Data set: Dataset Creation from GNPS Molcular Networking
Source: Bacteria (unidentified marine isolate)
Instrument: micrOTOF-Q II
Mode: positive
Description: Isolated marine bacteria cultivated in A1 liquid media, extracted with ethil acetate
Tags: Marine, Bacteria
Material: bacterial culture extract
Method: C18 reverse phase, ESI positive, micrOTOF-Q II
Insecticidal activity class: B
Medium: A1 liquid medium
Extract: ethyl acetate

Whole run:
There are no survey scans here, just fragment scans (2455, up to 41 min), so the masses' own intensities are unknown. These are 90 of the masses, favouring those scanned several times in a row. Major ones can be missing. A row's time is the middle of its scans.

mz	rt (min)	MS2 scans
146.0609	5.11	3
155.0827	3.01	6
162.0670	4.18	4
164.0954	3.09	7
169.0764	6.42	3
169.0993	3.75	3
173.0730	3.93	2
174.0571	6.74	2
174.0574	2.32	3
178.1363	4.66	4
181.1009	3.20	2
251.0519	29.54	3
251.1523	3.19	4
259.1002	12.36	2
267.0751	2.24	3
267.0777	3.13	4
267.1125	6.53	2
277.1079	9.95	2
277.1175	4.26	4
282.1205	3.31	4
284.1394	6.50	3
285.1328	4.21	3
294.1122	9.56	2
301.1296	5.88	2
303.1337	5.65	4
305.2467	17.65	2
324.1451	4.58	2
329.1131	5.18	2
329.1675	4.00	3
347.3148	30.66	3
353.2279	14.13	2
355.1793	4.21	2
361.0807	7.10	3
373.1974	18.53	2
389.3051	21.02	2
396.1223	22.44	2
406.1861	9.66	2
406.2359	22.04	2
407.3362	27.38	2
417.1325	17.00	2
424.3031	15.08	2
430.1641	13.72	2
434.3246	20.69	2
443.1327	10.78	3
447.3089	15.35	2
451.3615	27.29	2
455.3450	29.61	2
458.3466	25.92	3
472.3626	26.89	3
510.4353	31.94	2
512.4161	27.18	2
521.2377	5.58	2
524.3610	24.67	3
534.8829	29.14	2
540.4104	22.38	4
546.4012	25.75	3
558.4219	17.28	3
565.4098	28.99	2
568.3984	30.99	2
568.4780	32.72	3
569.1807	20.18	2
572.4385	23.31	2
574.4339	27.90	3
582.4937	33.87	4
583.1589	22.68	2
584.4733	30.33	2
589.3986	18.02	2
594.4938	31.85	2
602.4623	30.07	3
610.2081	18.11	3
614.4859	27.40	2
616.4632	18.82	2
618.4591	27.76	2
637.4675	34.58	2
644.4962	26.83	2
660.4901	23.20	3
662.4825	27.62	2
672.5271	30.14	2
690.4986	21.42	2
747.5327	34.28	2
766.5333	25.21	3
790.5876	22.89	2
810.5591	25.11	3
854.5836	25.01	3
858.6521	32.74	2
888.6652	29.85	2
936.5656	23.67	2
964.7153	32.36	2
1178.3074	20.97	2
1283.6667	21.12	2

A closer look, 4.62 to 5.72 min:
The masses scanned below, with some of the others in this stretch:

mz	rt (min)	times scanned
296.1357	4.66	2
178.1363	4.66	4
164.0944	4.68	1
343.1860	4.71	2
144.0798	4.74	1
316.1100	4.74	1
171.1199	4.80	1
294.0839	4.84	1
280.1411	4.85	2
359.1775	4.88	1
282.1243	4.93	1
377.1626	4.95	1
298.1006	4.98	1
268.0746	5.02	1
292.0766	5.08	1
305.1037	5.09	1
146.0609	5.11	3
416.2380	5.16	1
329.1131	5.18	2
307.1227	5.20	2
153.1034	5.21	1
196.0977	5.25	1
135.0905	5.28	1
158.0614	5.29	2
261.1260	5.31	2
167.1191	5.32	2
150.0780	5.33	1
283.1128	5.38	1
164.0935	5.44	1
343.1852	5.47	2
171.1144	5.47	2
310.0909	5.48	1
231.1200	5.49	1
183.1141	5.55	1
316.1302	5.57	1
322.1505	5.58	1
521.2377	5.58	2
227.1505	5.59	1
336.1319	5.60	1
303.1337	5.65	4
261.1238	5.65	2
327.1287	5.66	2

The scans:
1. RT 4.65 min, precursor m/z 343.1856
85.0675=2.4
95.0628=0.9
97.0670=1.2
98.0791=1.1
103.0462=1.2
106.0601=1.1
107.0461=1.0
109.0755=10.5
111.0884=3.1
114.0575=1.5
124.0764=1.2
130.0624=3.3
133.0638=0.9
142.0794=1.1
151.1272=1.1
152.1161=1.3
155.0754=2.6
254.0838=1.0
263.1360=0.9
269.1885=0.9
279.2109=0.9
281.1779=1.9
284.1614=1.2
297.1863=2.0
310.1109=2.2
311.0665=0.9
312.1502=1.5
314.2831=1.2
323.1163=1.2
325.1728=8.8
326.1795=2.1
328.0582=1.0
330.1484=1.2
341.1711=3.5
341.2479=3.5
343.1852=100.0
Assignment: Precursor loses H2O to 325.1728. Fragments with one fitting formula: 124.0764 C7H10NO+.

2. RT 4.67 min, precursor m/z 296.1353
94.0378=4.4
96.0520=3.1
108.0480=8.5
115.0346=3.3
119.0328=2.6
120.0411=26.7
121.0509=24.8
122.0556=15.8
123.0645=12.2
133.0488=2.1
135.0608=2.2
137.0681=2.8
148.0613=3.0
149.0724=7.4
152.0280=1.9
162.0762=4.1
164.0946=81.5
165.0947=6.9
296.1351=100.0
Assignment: Putatively N6,N6-Dimethyladenosine (C12H17N5O4, [M+H]+): CN(C)c1ncnc2c1ncn2C1OC(CO)C(O)C1O No standard was run, so an isomer is possible.
Peaks:
m/z 94.0378 C4H4N3+
m/z 119.0328 C4H7O4+
m/z 121.0509 C5H5N4+
m/z 296.1351 C12H18N5O4+ (precursor)

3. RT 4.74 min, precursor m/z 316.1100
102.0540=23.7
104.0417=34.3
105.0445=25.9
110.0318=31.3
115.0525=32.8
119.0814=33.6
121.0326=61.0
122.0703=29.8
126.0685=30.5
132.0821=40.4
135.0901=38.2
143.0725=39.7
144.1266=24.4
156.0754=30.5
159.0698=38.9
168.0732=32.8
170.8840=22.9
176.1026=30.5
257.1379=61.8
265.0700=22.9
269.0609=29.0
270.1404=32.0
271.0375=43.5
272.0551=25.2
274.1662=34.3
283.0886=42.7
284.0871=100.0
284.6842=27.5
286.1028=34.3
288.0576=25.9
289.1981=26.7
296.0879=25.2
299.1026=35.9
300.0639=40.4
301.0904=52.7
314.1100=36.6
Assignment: Fragments with one fitting formula: 102.0540 C4H8NO2+.

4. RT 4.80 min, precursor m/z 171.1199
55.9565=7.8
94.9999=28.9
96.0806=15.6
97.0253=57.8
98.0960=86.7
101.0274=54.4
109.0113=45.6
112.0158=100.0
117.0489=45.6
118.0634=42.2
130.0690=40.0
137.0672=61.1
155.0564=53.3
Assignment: No confident match or formula.

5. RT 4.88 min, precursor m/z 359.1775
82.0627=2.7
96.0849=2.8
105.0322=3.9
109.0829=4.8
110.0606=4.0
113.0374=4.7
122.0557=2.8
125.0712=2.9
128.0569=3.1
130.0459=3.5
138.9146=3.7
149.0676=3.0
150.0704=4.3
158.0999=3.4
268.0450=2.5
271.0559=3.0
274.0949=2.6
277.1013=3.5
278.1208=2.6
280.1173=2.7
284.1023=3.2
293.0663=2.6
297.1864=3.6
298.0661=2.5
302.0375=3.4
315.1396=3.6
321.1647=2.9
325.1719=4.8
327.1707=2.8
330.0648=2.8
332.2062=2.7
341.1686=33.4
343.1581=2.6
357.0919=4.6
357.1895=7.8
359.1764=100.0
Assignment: Ranked ion formulas (unconfirmed): C20H27N2O2S+, score 0.10.

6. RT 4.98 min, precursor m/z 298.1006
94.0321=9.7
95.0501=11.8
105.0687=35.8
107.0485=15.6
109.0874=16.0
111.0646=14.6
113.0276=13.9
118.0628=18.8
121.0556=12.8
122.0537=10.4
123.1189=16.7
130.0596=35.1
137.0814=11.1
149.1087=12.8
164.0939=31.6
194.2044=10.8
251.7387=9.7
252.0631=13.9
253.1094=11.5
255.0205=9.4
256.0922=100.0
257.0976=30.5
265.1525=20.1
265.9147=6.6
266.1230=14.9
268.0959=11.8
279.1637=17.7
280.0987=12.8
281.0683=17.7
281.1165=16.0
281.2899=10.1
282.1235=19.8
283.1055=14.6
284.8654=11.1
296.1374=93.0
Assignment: Fragments with one fitting formula: 111.0646 C4H7N4+, 95.0501 C6H7O+.

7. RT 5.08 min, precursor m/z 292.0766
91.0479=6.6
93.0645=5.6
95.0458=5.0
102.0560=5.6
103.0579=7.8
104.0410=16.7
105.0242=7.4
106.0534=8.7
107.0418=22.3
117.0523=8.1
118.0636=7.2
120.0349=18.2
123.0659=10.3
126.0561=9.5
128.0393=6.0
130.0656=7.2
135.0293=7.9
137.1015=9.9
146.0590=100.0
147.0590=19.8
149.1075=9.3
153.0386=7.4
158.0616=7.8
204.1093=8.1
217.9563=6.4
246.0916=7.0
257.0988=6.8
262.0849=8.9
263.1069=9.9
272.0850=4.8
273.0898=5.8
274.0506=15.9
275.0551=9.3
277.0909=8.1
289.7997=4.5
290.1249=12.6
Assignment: Ranked ion formulas (unconfirmed): C13H14N3O3S+, score 0.08. Fragments with one fitting formula: 126.0561 C6H8NO2+, 102.0560 C4H8NO2+.

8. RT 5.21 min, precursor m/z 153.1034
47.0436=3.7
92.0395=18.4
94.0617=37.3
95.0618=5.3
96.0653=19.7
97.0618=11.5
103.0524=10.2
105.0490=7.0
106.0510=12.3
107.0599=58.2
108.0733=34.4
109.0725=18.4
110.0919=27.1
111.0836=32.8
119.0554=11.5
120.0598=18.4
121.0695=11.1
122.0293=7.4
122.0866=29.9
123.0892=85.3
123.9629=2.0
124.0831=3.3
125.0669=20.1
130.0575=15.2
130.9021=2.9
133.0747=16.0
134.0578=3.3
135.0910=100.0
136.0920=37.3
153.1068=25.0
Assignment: Tentative composition C8H13N2O+. Much of the strong signal is not assigned to this ion.

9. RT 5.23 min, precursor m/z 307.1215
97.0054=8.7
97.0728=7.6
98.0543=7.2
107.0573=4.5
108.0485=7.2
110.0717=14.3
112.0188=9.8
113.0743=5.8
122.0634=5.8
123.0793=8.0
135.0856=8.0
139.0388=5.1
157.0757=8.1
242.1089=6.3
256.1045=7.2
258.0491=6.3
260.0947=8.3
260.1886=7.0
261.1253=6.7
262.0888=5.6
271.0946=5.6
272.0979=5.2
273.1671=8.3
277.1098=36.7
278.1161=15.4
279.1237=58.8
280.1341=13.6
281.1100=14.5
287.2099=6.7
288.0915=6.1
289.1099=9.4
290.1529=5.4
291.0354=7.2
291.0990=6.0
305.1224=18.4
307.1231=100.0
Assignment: Precursor loses H2O to 289.1099, CO to 279.1237, CH2O to 277.1098.

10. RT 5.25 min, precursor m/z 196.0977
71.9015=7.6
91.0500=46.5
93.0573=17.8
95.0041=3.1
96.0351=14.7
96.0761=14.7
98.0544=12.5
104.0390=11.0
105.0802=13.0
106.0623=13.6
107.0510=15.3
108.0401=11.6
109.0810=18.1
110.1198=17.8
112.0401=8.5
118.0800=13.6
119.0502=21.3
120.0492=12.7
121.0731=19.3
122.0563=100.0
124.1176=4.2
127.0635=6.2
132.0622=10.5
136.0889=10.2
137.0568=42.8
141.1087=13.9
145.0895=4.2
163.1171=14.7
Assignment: C10H14NO3+; most likely C10H13NO3 as [M+H]+. No structure assigned. Much of the strong signal is not assigned to this ion.

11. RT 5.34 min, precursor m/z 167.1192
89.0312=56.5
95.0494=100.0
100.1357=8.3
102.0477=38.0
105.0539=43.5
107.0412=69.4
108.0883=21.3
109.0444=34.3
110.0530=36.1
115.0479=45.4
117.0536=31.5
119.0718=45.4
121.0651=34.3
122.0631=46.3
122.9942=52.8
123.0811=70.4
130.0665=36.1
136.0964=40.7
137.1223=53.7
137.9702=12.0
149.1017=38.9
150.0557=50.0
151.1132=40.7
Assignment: Fragments with one fitting formula: 123.0811 C8H11O+.

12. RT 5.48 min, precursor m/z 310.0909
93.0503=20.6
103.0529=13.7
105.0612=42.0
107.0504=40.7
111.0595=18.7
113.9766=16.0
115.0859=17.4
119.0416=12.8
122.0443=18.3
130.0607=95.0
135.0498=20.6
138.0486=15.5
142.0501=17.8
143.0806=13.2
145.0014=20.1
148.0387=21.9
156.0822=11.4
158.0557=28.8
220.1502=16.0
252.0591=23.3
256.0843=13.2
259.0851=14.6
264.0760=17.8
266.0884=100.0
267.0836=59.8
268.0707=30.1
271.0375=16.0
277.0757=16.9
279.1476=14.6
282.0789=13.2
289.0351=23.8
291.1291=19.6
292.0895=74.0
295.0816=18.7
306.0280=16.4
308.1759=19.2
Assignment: Precursor loses HNCO to 267.0836, C6H10O5 to 148.0387. Fragments with one fitting formula: 115.0859 C5H11N2O+.

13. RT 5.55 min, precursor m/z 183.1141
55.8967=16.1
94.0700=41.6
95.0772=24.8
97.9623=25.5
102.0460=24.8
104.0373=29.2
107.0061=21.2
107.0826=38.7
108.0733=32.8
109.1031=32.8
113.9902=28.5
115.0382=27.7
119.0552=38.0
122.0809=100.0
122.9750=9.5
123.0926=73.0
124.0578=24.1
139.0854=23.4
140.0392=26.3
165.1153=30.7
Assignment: Precursor loses C2H4O2 to 123.0926. Fragments with one fitting formula: 123.0926 C7H11N2+.

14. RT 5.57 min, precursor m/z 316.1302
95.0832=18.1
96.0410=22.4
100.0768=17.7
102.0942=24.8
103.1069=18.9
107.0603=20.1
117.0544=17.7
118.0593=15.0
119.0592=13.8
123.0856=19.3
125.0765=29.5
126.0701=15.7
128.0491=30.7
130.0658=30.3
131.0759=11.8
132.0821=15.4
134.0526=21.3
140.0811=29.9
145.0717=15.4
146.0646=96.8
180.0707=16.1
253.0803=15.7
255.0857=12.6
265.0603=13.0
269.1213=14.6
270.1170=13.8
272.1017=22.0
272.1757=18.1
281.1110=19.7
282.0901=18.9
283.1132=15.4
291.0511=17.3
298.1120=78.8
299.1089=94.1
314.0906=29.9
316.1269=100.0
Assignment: Fragments with one fitting formula: 128.0491 C9H6N+, 100.0768 C5H10NO+.

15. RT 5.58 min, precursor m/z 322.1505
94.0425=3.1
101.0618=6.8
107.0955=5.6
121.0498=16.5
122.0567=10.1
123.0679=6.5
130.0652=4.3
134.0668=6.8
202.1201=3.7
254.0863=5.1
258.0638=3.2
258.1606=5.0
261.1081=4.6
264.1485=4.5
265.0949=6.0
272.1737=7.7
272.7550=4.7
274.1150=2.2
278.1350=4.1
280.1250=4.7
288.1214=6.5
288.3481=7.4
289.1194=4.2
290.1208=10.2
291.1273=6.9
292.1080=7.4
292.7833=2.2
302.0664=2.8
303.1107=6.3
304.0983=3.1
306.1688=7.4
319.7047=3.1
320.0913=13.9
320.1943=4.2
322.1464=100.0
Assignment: Precursor loses CH4O to 290.1208, C5H8 to 254.0863. Fragments with one fitting formula: 130.0652 C9H8N+. Often a marker: 130.0652 (indole methylene); isomers are possible.

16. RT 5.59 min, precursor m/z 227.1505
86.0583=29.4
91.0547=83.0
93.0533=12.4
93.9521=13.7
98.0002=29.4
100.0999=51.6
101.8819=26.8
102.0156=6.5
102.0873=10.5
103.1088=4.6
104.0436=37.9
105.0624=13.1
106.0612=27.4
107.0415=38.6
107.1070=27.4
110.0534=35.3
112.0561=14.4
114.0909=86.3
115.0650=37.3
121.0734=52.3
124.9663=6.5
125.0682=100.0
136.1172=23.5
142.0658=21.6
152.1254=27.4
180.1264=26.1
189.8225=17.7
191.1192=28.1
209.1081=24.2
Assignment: Fragments with one fitting formula: 86.0583 C4H8NO+.

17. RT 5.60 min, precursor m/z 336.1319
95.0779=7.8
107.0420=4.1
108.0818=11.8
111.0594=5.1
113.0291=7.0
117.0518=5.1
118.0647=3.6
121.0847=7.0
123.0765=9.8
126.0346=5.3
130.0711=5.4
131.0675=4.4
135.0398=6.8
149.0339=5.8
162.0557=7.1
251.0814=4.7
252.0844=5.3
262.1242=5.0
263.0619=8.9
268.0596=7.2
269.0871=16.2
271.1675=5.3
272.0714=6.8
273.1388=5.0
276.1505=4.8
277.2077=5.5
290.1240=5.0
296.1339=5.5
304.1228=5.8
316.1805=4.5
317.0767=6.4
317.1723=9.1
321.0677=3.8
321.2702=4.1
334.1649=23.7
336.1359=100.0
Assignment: Precursor loses CH2O2 to 290.1240. Fragments with one fitting formula: 121.0847 C5H13O3+, 108.0818 C7H10N+.

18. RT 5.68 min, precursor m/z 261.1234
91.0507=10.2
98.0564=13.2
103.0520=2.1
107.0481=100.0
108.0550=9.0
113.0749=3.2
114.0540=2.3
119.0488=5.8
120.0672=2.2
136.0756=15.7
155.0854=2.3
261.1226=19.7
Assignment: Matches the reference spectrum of cyclo(tyrosyl-prolyl). Formula C14H16N2O3, ion [M+H]+, structure O=C1C(Cc2ccc(O)cc2)N=C(O)C2CCCN12.
Peaks:
m/z 91.0507 C2H7N2O2+
m/z 107.0481 C7H7O+ hydroxybenzyl
m/z 114.0540 C5H8NO2+
m/z 119.0488 C8H7O+
m/z 136.0756 C8H10NO+ tyrosine immonium
m/z 155.0854 C12H11+
m/z 261.1226 C14H17N2O3+ (precursor)

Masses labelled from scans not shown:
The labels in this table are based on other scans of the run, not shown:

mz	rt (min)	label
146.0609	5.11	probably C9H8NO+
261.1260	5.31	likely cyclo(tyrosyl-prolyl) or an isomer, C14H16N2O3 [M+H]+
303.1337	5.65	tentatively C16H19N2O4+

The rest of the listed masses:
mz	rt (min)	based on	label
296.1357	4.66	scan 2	putatively N6,N6-Dimethyladenosine, C12H17N5O4 [M+H]+
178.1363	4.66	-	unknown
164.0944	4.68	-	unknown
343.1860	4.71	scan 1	unknown
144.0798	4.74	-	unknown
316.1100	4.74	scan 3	unknown
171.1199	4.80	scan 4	unknown
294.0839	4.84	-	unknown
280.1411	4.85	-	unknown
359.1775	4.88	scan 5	unknown
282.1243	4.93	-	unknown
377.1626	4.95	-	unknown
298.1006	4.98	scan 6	unknown
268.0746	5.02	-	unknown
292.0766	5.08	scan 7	unknown
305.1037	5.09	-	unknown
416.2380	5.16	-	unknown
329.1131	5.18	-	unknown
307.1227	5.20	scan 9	unknown
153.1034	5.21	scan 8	tentatively C8H13N2O+ (the spectrum may be mixed)
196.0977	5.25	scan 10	probably C10H13NO3 [M+H]+ (the spectrum may be mixed)
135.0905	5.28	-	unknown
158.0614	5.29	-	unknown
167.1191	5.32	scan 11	unknown
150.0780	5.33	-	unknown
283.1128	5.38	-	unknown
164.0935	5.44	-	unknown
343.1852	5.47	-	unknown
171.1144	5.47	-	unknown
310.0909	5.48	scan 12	unknown
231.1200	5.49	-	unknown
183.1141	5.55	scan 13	unknown
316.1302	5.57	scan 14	unknown
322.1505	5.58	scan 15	unknown
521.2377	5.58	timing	probably [2M+H]+ of the molecule that gives 261.1238 (putatively cyclo(tyrosyl-prolyl))
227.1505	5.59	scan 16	unknown
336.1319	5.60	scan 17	unknown
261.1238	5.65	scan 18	putatively cyclo(tyrosyl-prolyl), C14H16N2O3 [M+H]+
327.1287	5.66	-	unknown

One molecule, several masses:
- At 5.65 min, 2 masses probably come from one molecule, putatively cyclo(tyrosyl-prolyl) (C14H16N2O3): 261.1238 [M+H]+ and 521.2377 [2M+H]+.